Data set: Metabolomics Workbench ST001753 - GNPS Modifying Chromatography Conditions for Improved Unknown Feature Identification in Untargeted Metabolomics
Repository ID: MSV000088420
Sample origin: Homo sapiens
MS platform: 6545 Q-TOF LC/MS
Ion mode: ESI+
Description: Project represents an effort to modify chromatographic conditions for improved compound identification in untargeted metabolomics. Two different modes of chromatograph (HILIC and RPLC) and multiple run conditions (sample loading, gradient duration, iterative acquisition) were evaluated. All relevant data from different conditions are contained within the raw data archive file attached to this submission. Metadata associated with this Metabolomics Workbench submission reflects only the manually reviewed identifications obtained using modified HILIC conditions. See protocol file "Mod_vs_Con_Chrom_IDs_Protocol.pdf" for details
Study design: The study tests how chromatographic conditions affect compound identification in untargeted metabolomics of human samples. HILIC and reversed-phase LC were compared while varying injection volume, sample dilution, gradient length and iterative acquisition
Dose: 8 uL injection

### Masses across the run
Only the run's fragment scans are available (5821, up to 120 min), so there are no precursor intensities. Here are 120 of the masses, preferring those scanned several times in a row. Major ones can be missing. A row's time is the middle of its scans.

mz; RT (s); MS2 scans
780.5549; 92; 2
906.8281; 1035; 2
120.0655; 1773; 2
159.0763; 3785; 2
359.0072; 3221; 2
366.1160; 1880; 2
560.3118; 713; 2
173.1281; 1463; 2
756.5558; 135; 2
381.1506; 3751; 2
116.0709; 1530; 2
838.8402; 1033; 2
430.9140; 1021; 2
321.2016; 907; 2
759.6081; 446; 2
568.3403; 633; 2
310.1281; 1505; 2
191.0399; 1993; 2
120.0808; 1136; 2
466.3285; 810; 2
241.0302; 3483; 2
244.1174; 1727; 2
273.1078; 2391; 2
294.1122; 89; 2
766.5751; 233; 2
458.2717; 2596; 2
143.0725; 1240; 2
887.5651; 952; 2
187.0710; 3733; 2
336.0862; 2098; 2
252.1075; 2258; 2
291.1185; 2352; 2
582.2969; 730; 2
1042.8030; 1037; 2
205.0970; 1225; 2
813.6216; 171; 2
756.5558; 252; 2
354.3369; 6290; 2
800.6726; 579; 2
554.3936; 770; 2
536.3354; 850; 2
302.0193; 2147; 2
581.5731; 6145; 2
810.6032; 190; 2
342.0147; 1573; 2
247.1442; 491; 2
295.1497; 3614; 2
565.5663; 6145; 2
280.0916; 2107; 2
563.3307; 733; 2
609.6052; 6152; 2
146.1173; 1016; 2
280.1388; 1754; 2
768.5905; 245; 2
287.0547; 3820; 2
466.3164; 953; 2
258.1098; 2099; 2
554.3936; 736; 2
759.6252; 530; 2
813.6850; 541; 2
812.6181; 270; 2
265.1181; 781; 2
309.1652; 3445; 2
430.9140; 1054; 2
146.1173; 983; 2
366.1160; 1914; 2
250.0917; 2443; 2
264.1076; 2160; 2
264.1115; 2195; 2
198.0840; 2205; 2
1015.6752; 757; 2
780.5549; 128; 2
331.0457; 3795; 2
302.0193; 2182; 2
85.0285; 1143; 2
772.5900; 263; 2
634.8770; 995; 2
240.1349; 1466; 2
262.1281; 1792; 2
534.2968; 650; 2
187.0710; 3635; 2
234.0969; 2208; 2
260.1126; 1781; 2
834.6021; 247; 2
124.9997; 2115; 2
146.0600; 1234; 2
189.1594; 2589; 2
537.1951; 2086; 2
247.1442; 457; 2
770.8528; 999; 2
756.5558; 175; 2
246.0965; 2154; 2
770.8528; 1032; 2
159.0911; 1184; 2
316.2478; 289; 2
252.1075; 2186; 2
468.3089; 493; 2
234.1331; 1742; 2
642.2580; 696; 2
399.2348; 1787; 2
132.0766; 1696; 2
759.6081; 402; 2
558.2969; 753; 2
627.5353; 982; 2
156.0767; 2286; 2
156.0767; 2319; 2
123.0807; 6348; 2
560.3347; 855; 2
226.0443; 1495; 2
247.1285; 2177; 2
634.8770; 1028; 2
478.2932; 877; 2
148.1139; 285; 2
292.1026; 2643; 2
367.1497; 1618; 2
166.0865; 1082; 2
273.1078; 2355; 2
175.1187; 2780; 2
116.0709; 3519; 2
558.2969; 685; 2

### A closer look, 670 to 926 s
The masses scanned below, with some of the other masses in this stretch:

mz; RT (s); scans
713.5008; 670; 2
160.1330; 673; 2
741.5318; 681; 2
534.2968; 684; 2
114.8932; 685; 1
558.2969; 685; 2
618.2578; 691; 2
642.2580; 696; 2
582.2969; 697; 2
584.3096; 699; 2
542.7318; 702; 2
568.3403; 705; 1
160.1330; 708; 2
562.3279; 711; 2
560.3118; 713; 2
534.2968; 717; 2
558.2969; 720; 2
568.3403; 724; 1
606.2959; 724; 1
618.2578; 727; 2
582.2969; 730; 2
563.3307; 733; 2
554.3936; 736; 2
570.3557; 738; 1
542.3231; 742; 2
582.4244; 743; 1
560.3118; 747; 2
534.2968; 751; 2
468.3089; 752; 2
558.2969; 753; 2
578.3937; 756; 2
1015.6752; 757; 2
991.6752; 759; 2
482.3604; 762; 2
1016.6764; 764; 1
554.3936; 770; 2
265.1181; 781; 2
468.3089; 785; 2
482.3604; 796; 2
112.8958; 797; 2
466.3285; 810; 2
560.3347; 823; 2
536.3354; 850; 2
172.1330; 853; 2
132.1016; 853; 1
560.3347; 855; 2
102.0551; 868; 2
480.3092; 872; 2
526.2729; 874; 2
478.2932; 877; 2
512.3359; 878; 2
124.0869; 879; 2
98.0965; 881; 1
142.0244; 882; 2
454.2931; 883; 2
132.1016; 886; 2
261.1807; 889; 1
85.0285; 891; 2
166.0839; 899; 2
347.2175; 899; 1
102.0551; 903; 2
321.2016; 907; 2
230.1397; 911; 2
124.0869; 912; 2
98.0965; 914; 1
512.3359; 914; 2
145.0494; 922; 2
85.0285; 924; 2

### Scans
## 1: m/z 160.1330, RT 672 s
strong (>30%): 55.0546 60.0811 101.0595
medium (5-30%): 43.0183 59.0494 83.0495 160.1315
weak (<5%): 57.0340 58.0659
Composition C8H18NO2+; not identified further.
Peak formulas, by exact mass:
  43.0183 C2H3O+
  55.0546 C4H7+
  57.0340 C3H5O+
  59.0494 C3H7O+
  60.0811 C3H10N+
  83.0495 C5H7O+
  101.0595 C5H9O2+ (loss of C3H9N)
  160.1315 C8H18NO2+ (precursor)

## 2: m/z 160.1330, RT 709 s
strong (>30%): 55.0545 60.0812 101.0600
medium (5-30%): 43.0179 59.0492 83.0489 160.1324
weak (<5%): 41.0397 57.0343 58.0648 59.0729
Composition C8H18NO2+; not identified further.
Peak formulas, by exact mass:
  43.0179 C2H3O+
  55.0545 C4H7+
  59.0492 C3H7O+
  60.0812 C3H10N+
  83.0489 C5H7O+
  101.0600 C5H9O2+ (loss of C3H9N)
  160.1324 C8H18NO2+ (precursor)

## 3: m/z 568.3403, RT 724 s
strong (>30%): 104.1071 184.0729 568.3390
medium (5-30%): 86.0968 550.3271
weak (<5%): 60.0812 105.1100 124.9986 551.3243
Fragments are those of a lysophosphatidylcholine. Mass fits LPC 22:6, C30H50NO7P, as [M+H]+.
Peak formulas, by exact mass:
  86.0968 C5H12N+
  104.1071 C5H14NO+
  184.0729 C5H15NO4P+
  550.3271 C30H49NO6P+ (loss of H2O)
  568.3390 C30H51NO7P+ (precursor)

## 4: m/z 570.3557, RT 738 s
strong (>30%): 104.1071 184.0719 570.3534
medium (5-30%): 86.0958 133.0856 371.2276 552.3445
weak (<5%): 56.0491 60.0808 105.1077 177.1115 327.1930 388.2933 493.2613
Fragments are those of a lysophosphatidylcholine. Mass fits LPC 22:5, C30H52NO7P, as [M+H]+.
Peak formulas, by exact mass:
  86.0958 C5H12N+
  104.1071 C5H14NO+
  184.0719 C5H15NO4P+
  552.3445 C30H51NO6P+ (loss of H2O)
  570.3534 C30H53NO7P+ (precursor)

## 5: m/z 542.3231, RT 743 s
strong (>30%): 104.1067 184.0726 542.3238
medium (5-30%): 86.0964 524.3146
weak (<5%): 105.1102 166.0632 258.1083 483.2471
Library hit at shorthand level: LPC 20:5 | C28H48NO7P | [M+H]+.
Peak formulas, by exact mass:
  86.0964 C5H12N+
  104.1067 C5H14NO+
  184.0726 C5H15NO4P+
  258.1083 C8H21NO6P+
  524.3146 C28H47NO6P+ (loss of H2O)
  542.3238 C28H49NO7P+ (precursor)

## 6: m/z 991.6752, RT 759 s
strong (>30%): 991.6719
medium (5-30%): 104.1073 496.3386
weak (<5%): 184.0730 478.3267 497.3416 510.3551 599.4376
Composition C48H101N2O14P2+; not identified further. Likely class: Glycerophospholipids.
Peak formulas, by exact mass:
  104.1073 C5H14NO+
  184.0730 C5H15NO4P+
  478.3267 C24H49NO6P+
  991.6719 C48H101N2O14P2+ (precursor)

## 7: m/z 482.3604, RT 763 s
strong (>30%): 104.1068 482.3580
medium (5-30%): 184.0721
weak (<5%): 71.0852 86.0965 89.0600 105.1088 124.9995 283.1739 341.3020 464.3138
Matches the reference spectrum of LPC O-16:0: C24H52NO6P, ion [M+H]+. The isomer PC O-16:0 fits about as well.
Peak formulas, by exact mass:
  86.0965 C5H12N+
  104.1068 C5H14NO+
  124.9995 C2H6O4P+
  184.0721 C5H15NO4P+
  482.3580 C24H53NO6P+ (precursor)

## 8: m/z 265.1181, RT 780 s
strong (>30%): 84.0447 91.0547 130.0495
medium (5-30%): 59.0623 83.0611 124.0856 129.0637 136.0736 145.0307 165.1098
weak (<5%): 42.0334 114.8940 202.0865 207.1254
[M+H]+, C13H16N2O4, N=C(O)CCC(N=C(O)Cc1ccccc1)C(=O)O, Phenylacetylglutamine [level 2].
Peak formulas, by exact mass:
  83.0611 C4H7N2+
  84.0447 C4H6NO+
  91.0547 C7H7+ benzyl/tropylium
  130.0495 C5H8NO3+

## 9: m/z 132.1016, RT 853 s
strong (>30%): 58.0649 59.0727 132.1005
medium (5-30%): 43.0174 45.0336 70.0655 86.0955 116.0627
Composition C6H14NO2+; not identified further.
Chance of each structure:
  Alanine betaine, CC(C(=O)[O-])[N+](C)(C)C as [M+H]+: 11%
  (2-methoxy-2-oxoethyl)-trimethylazanium, COC(=O)C[N+](C)(C)C as [M]+: 8%
  none of these: 81%
Peak formulas, by exact mass:
  43.0174 C2H3O+ (loss of C4H11NO)
  45.0336 C2H5O+ (loss of C4H9NO)
  58.0649 C3H8N+ (loss of C3H6O2)
  70.0655 C4H8N+ (loss of C2H6O2)
  86.0955 C5H12N+ (loss of CH2O2)
  132.1005 C6H14NO2+ (precursor)

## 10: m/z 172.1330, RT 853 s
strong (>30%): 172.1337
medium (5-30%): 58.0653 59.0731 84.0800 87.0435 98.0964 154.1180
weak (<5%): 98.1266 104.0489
Composition C9H18NO2+; not identified further.
Peak formulas, by exact mass:
  58.0653 C3H8N+
  84.0800 C5H10N+ (loss of C4H8O2)
  87.0435 C4H7O2+ (loss of C5H11N)
  98.0964 C6H12N+ (loss of C3H6O2)
  172.1337 C9H18NO2+ (precursor)

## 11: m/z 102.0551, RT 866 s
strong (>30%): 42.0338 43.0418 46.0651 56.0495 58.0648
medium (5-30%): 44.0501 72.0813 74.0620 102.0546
Ion C4H8NO2+, likely [M+H]+ of C4H7NO2; structure open.
Chance of each structure for C4H7NO2 [M+H]+:
  3-(dimethylamino)oxiran-2-one, CN(C)C1OC1=O: 10%
  1-methylaziridine-2-carboxylic acid, CN1CC1C(=O)O: 7%
  none of these: 83%
Peak formulas, by exact mass:
  42.0338 C2H4N+ (loss of C2H4O2)
  44.0501 C2H6N+ (loss of C2H2O2)
  46.0651 C2H8N+ (loss of C2O2)
  56.0495 C3H6N+ (loss of CH2O2)
  58.0648 C3H8N+ (loss of CO2)
  102.0546 C4H8NO2+ (precursor)

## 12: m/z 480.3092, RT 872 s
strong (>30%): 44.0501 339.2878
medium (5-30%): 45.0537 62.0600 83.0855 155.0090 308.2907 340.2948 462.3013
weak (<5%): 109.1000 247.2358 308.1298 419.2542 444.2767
[M+H]+ of LPE 18:1, C23H46NO7P (rule-based lipid annotation).
Peak formulas, by exact mass:
  44.0501 C2H6N+
  62.0600 C2H8NO+
  83.0855 C6H11+
  339.2878 C21H39O3+

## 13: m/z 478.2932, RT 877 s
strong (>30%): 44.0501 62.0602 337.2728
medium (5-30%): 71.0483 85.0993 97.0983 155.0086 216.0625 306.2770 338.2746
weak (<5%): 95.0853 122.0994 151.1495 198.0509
[M+H]+ of LPE 18:2, C23H44NO7P (rule-based lipid annotation).
Peak formulas, by exact mass:
  44.0501 C2H6N+
  62.0602 C2H8NO+
  71.0483 C4H7O+
  95.0853 C7H11+
  216.0625 C5H15NO6P+
  306.2770 C20H36NO+
  337.2728 C21H37O3+

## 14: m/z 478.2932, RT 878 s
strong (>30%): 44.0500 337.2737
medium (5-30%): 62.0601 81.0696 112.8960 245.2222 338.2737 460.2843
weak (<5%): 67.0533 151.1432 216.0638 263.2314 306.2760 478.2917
Lipid: LPE 18:2 (C23H44NO7P, [M+H]+).
Peak formulas, by exact mass:
  44.0500 C2H6N+
  62.0601 C2H8NO+
  67.0533 C5H7+
  81.0696 C6H9+
  216.0638 C5H15NO6P+
  337.2737 C21H37O3+
  460.2843 C23H43NO6P+ (loss of H2O)
  478.2917 C23H45NO7P+ (precursor)

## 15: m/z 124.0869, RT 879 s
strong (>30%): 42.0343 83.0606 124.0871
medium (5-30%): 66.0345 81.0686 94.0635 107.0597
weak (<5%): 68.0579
Composition C6H10N3+; not identified further.
Peak formulas, by exact mass:
  42.0343 C2H4N+ (loss of C4H6N2)
  66.0345 C4H4N+ (loss of C2H6N2)
  83.0606 C4H7N2+ (loss of C2H3N)
  107.0597 C6H7N2+ (loss of NH3)
  124.0871 C6H10N3+ (precursor)

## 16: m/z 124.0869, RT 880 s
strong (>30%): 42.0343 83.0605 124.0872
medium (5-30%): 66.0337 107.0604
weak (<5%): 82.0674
Composition C6H10N3+; not identified further.
Peak formulas, by exact mass:
  42.0343 C2H4N+ (loss of C4H6N2)
  66.0337 C4H4N+ (loss of C2H6N2)
  83.0605 C4H7N2+ (loss of C2H3N)
  107.0604 C6H7N2+ (loss of NH3)
  124.0872 C6H10N3+ (precursor)

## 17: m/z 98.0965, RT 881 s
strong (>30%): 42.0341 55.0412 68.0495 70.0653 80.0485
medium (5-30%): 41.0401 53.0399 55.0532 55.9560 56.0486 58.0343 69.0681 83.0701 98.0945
Composition C6H12N+; not identified further.
Chance of each structure for C6H12N [M]+:
  1-methyl-1-azoniabicyclo[3.1.0]hexane, C[N+]12CCCC1C2: 28%
  5,5-dimethyl-5-azoniabicyclo[2.1.0]pentane, C[N+]1(C)C2CCC21: 13%
  cyclobutylidene(dimethyl)azanium, C[N+](C)=C1CCC1: 4%
  none of these: 55%
Peak formulas, by exact mass:
  42.0341 C2H4N+ (loss of C4H8)
  55.0532 C4H7+ (loss of C2H5N)
  56.0486 C3H6N+ (loss of C3H6)
  68.0495 C4H6N+ (loss of C2H6)
  70.0653 C4H8N+ (loss of C2H4)

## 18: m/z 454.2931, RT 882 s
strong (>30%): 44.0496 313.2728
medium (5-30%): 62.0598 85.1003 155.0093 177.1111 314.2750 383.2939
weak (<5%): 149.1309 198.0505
Fragments are those of a lysophosphatidylethanolamine. Mass fits LPE 16:0, C21H44NO7P, as [M+H]+. Branching and the place of the chain on the backbone are not determined.
Peak formulas, by exact mass:
  44.0496 C2H6N+
  62.0598 C2H8NO+
  85.1003 C6H13+
  155.0093 C3H8O5P+
  177.1111 C8H17O4+
  313.2728 C19H37O3+
  383.2939 C19H44O5P+ (loss of C2HNO2)

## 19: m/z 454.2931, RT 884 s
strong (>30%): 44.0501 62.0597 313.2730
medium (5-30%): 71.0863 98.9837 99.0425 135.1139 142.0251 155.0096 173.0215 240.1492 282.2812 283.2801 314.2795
Level 3: LPE 16:0 | C21H44NO7P | [M+H]+.
Peak formulas, by exact mass:
  44.0501 C2H6N+
  62.0597 C2H8NO+
  71.0863 C5H11+
  98.9837 H4O4P+
  142.0251 C2H9NO4P+
  155.0096 C3H8O5P+
  173.0215 C3H10O6P+
  313.2730 C19H37O3+

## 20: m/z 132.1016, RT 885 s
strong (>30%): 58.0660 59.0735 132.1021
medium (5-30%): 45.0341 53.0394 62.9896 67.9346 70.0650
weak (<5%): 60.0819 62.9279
Composition C6H14NO2+; not identified further. Likely class: Carboxylic acids and derivatives.
Chance of each structure:
  Alanine betaine, CC(C(=O)[O-])[N+](C)(C)C as [M+H]+: 11%
  (2-methoxy-2-oxoethyl)-trimethylazanium, COC(=O)C[N+](C)(C)C as [M]+: 8%
  none of these: 81%
Peak formulas, by exact mass:
  45.0341 C2H5O+ (loss of C4H9NO)
  53.0394 C4H5+
  58.0660 C3H8N+ (loss of C3H6O2)
  70.0650 C4H8N+ (loss of C2H6O2)
  132.1021 C6H14NO2+ (precursor)

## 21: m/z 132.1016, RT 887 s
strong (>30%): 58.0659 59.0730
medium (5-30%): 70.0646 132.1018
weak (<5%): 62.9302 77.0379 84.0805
Composition C6H14NO2+; not identified further. Likely class: Carboxylic acids and derivatives.
Chance of each structure:
  Alanine betaine, CC(C(=O)[O-])[N+](C)(C)C as [M+H]+: 11%
  (2-methoxy-2-oxoethyl)-trimethylazanium, COC(=O)C[N+](C)(C)C as [M]+: 8%
  none of these: 81%
Peak formulas, by exact mass:
  58.0659 C3H8N+ (loss of C3H6O2)
  70.0646 C4H8N+ (loss of C2H6O2)
  132.1018 C6H14NO2+ (precursor)

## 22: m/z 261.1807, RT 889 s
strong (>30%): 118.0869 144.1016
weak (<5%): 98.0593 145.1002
Composition C12H25N2O4+; not identified further.
Peak formulas, by exact mass:
  118.0869 C5H12NO2+
  144.1016 C7H14NO2+
  145.1002 C11H13+

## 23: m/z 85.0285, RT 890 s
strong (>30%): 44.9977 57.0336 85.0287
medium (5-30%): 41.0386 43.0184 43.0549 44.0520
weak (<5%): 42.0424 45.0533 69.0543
Composition C4H5O2+; not identified further. May be an in-source fragment.
Peak formulas, by exact mass:
  41.0386 C3H5+ (loss of CO2)
  43.0184 C2H3O+ (loss of C2H2O)
  44.9977 CHO2+ (loss of C3H4)
  57.0336 C3H5O+ (loss of CO)
  85.0287 C4H5O2+ (precursor)

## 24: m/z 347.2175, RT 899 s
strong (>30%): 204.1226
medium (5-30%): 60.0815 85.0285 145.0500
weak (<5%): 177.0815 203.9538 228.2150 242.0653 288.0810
Composition C16H31N2O6+; not identified further.
Peak formulas, by exact mass:
  60.0815 C3H10N+
  85.0285 C4H5O2+
  145.0500 C6H9O4+
  204.1226 C9H18NO4+

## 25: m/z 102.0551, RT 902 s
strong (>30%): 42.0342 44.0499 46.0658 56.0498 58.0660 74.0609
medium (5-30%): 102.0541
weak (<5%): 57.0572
Ion C4H8NO2+, likely [M+H]+ of C4H7NO2; structure open.
Chance of each structure for C4H7NO2 [M+H]+:
  3-(dimethylamino)oxiran-2-one, CN(C)C1OC1=O: 10%
  1-methylaziridine-2-carboxylic acid, CN1CC1C(=O)O: 7%
  none of these: 83%
Peak formulas, by exact mass:
  42.0342 C2H4N+ (loss of C2H4O2)
  44.0499 C2H6N+ (loss of C2H2O2)
  46.0658 C2H8N+ (loss of C2O2)
  56.0498 C3H6N+ (loss of CH2O2)
  58.0660 C3H8N+ (loss of CO2)
  74.0609 C3H8NO+ (loss of CO)
  102.0541 C4H8NO2+ (precursor)

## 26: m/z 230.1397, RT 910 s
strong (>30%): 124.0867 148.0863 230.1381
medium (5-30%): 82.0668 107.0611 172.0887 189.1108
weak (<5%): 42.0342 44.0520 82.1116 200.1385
Composition C12H16N5+; not identified further.
Peak formulas, by exact mass:
  42.0342 C2H4N+
  107.0611 C6H7N2+
  124.0867 C6H10N3+
  148.0863 C8H10N3+ (loss of C4H6N2)
  230.1381 C12H16N5+ (precursor)

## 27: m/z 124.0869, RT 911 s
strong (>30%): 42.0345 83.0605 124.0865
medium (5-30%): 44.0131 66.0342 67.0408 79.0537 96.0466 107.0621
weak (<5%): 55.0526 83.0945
Composition C6H10N3+; not identified further. May be an in-source fragment.
Peak formulas, by exact mass:
  42.0345 C2H4N+ (loss of C4H6N2)
  66.0342 C4H4N+ (loss of C2H6N2)
  83.0605 C4H7N2+ (loss of C2H3N)
  124.0865 C6H10N3+ (precursor)

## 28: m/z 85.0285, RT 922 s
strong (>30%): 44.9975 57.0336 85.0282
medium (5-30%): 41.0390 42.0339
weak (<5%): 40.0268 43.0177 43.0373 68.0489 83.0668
Tentative composition C4H5O2+. May be an in-source fragment.
Peak formulas, by exact mass:
  41.0390 C3H5+ (loss of CO2)
  43.0177 C2H3O+ (loss of C2H2O)
  44.9975 CHO2+ (loss of C3H4)
  57.0336 C3H5O+ (loss of CO)
  85.0282 C4H5O2+ (precursor)

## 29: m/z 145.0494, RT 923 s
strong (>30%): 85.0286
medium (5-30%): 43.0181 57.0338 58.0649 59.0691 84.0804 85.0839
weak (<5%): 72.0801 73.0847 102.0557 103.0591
Composition C6H9O4+; not identified further.
Peak formulas, by exact mass:
  43.0181 C2H3O+
  57.0338 C3H5O+ (loss of C3H4O3)
  85.0286 C4H5O2+ (loss of C2H4O2)

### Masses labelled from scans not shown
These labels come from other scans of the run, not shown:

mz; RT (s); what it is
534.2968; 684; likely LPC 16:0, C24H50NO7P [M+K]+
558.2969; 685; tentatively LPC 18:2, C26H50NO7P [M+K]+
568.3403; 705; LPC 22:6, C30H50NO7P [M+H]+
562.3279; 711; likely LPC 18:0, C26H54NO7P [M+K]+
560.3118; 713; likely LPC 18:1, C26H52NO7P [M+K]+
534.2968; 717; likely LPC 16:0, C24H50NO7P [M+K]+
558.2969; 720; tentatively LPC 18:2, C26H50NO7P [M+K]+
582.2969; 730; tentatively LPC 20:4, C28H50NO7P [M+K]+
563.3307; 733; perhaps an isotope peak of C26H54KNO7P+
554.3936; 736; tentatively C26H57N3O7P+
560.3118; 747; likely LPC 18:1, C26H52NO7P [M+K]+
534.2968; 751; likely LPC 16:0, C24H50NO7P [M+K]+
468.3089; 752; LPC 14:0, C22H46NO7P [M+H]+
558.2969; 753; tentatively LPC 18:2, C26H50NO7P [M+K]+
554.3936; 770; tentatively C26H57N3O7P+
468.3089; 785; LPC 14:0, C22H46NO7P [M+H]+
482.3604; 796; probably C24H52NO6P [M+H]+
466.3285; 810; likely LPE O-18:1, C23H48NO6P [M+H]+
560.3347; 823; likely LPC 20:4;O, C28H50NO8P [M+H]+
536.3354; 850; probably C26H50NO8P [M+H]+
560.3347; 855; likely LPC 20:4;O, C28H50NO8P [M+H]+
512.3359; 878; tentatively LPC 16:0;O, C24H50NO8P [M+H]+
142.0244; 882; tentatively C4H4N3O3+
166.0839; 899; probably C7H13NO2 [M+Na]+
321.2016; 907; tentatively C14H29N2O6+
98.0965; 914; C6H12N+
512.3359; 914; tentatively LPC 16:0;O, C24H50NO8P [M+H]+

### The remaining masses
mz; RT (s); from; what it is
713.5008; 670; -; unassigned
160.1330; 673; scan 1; C8H18NO2+
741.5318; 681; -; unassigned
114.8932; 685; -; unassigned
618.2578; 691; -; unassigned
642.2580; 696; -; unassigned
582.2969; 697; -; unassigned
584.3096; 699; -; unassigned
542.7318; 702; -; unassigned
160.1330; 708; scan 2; C8H18NO2+
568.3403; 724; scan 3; LPC 22:6, C30H50NO7P [M+H]+
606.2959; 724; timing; probably [M+K]+ of the molecule that gives 568.3403 (LPC 22:6)
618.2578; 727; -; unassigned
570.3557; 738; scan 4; LPC 22:5, C30H52NO7P [M+H]+
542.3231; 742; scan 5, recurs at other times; putatively LPC 20:5, C28H48NO7P [M+H]+ (perhaps background, or a peak's tail)
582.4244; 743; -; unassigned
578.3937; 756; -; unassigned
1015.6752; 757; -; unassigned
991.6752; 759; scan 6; C48H101N2O14P2+
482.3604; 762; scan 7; putatively LPC O-16:0 or an isomer, C24H52NO6P [M+H]+
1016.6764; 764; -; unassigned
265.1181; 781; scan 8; putatively Phenylacetylglutamine, C13H16N2O4 [M+H]+
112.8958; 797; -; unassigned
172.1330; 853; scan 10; C9H18NO2+
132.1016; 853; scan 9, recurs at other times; C6H14NO2+ (perhaps background, or a peak's tail)
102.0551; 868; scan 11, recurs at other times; probably C4H7NO2 [M+H]+ (perhaps background, or a peak's tail)
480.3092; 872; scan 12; LPE 18:1, C23H46NO7P [M+H]+
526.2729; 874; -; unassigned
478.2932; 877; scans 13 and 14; LPE 18:2, C23H44NO7P [M+H]+
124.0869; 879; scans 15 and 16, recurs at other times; C6H10N3+ (perhaps background, or a peak's tail)
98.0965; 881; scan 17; C6H12N+
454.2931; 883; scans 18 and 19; LPE 16:0, C21H44NO7P [M+H]+
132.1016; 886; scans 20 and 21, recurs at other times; C6H14NO2+ (perhaps background, or a peak's tail)
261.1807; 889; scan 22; C12H25N2O4+
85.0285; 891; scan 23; probably C4H5O2+
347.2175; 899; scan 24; C16H31N2O6+
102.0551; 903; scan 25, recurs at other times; probably C4H7NO2 [M+H]+ (perhaps background, or a peak's tail)
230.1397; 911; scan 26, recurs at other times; C12H16N5+ (perhaps background, or a peak's tail)
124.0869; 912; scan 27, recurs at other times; C6H10N3+ (perhaps background, or a peak's tail)
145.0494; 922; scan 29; C6H9O4+
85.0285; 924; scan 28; tentatively C4H5O2+

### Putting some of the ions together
- At 724 s, 2 masses probably come from one molecule, LPC 22:6 (C30H50NO7P): 568.3403 [M+H]+ and 606.2959 [M+K]+.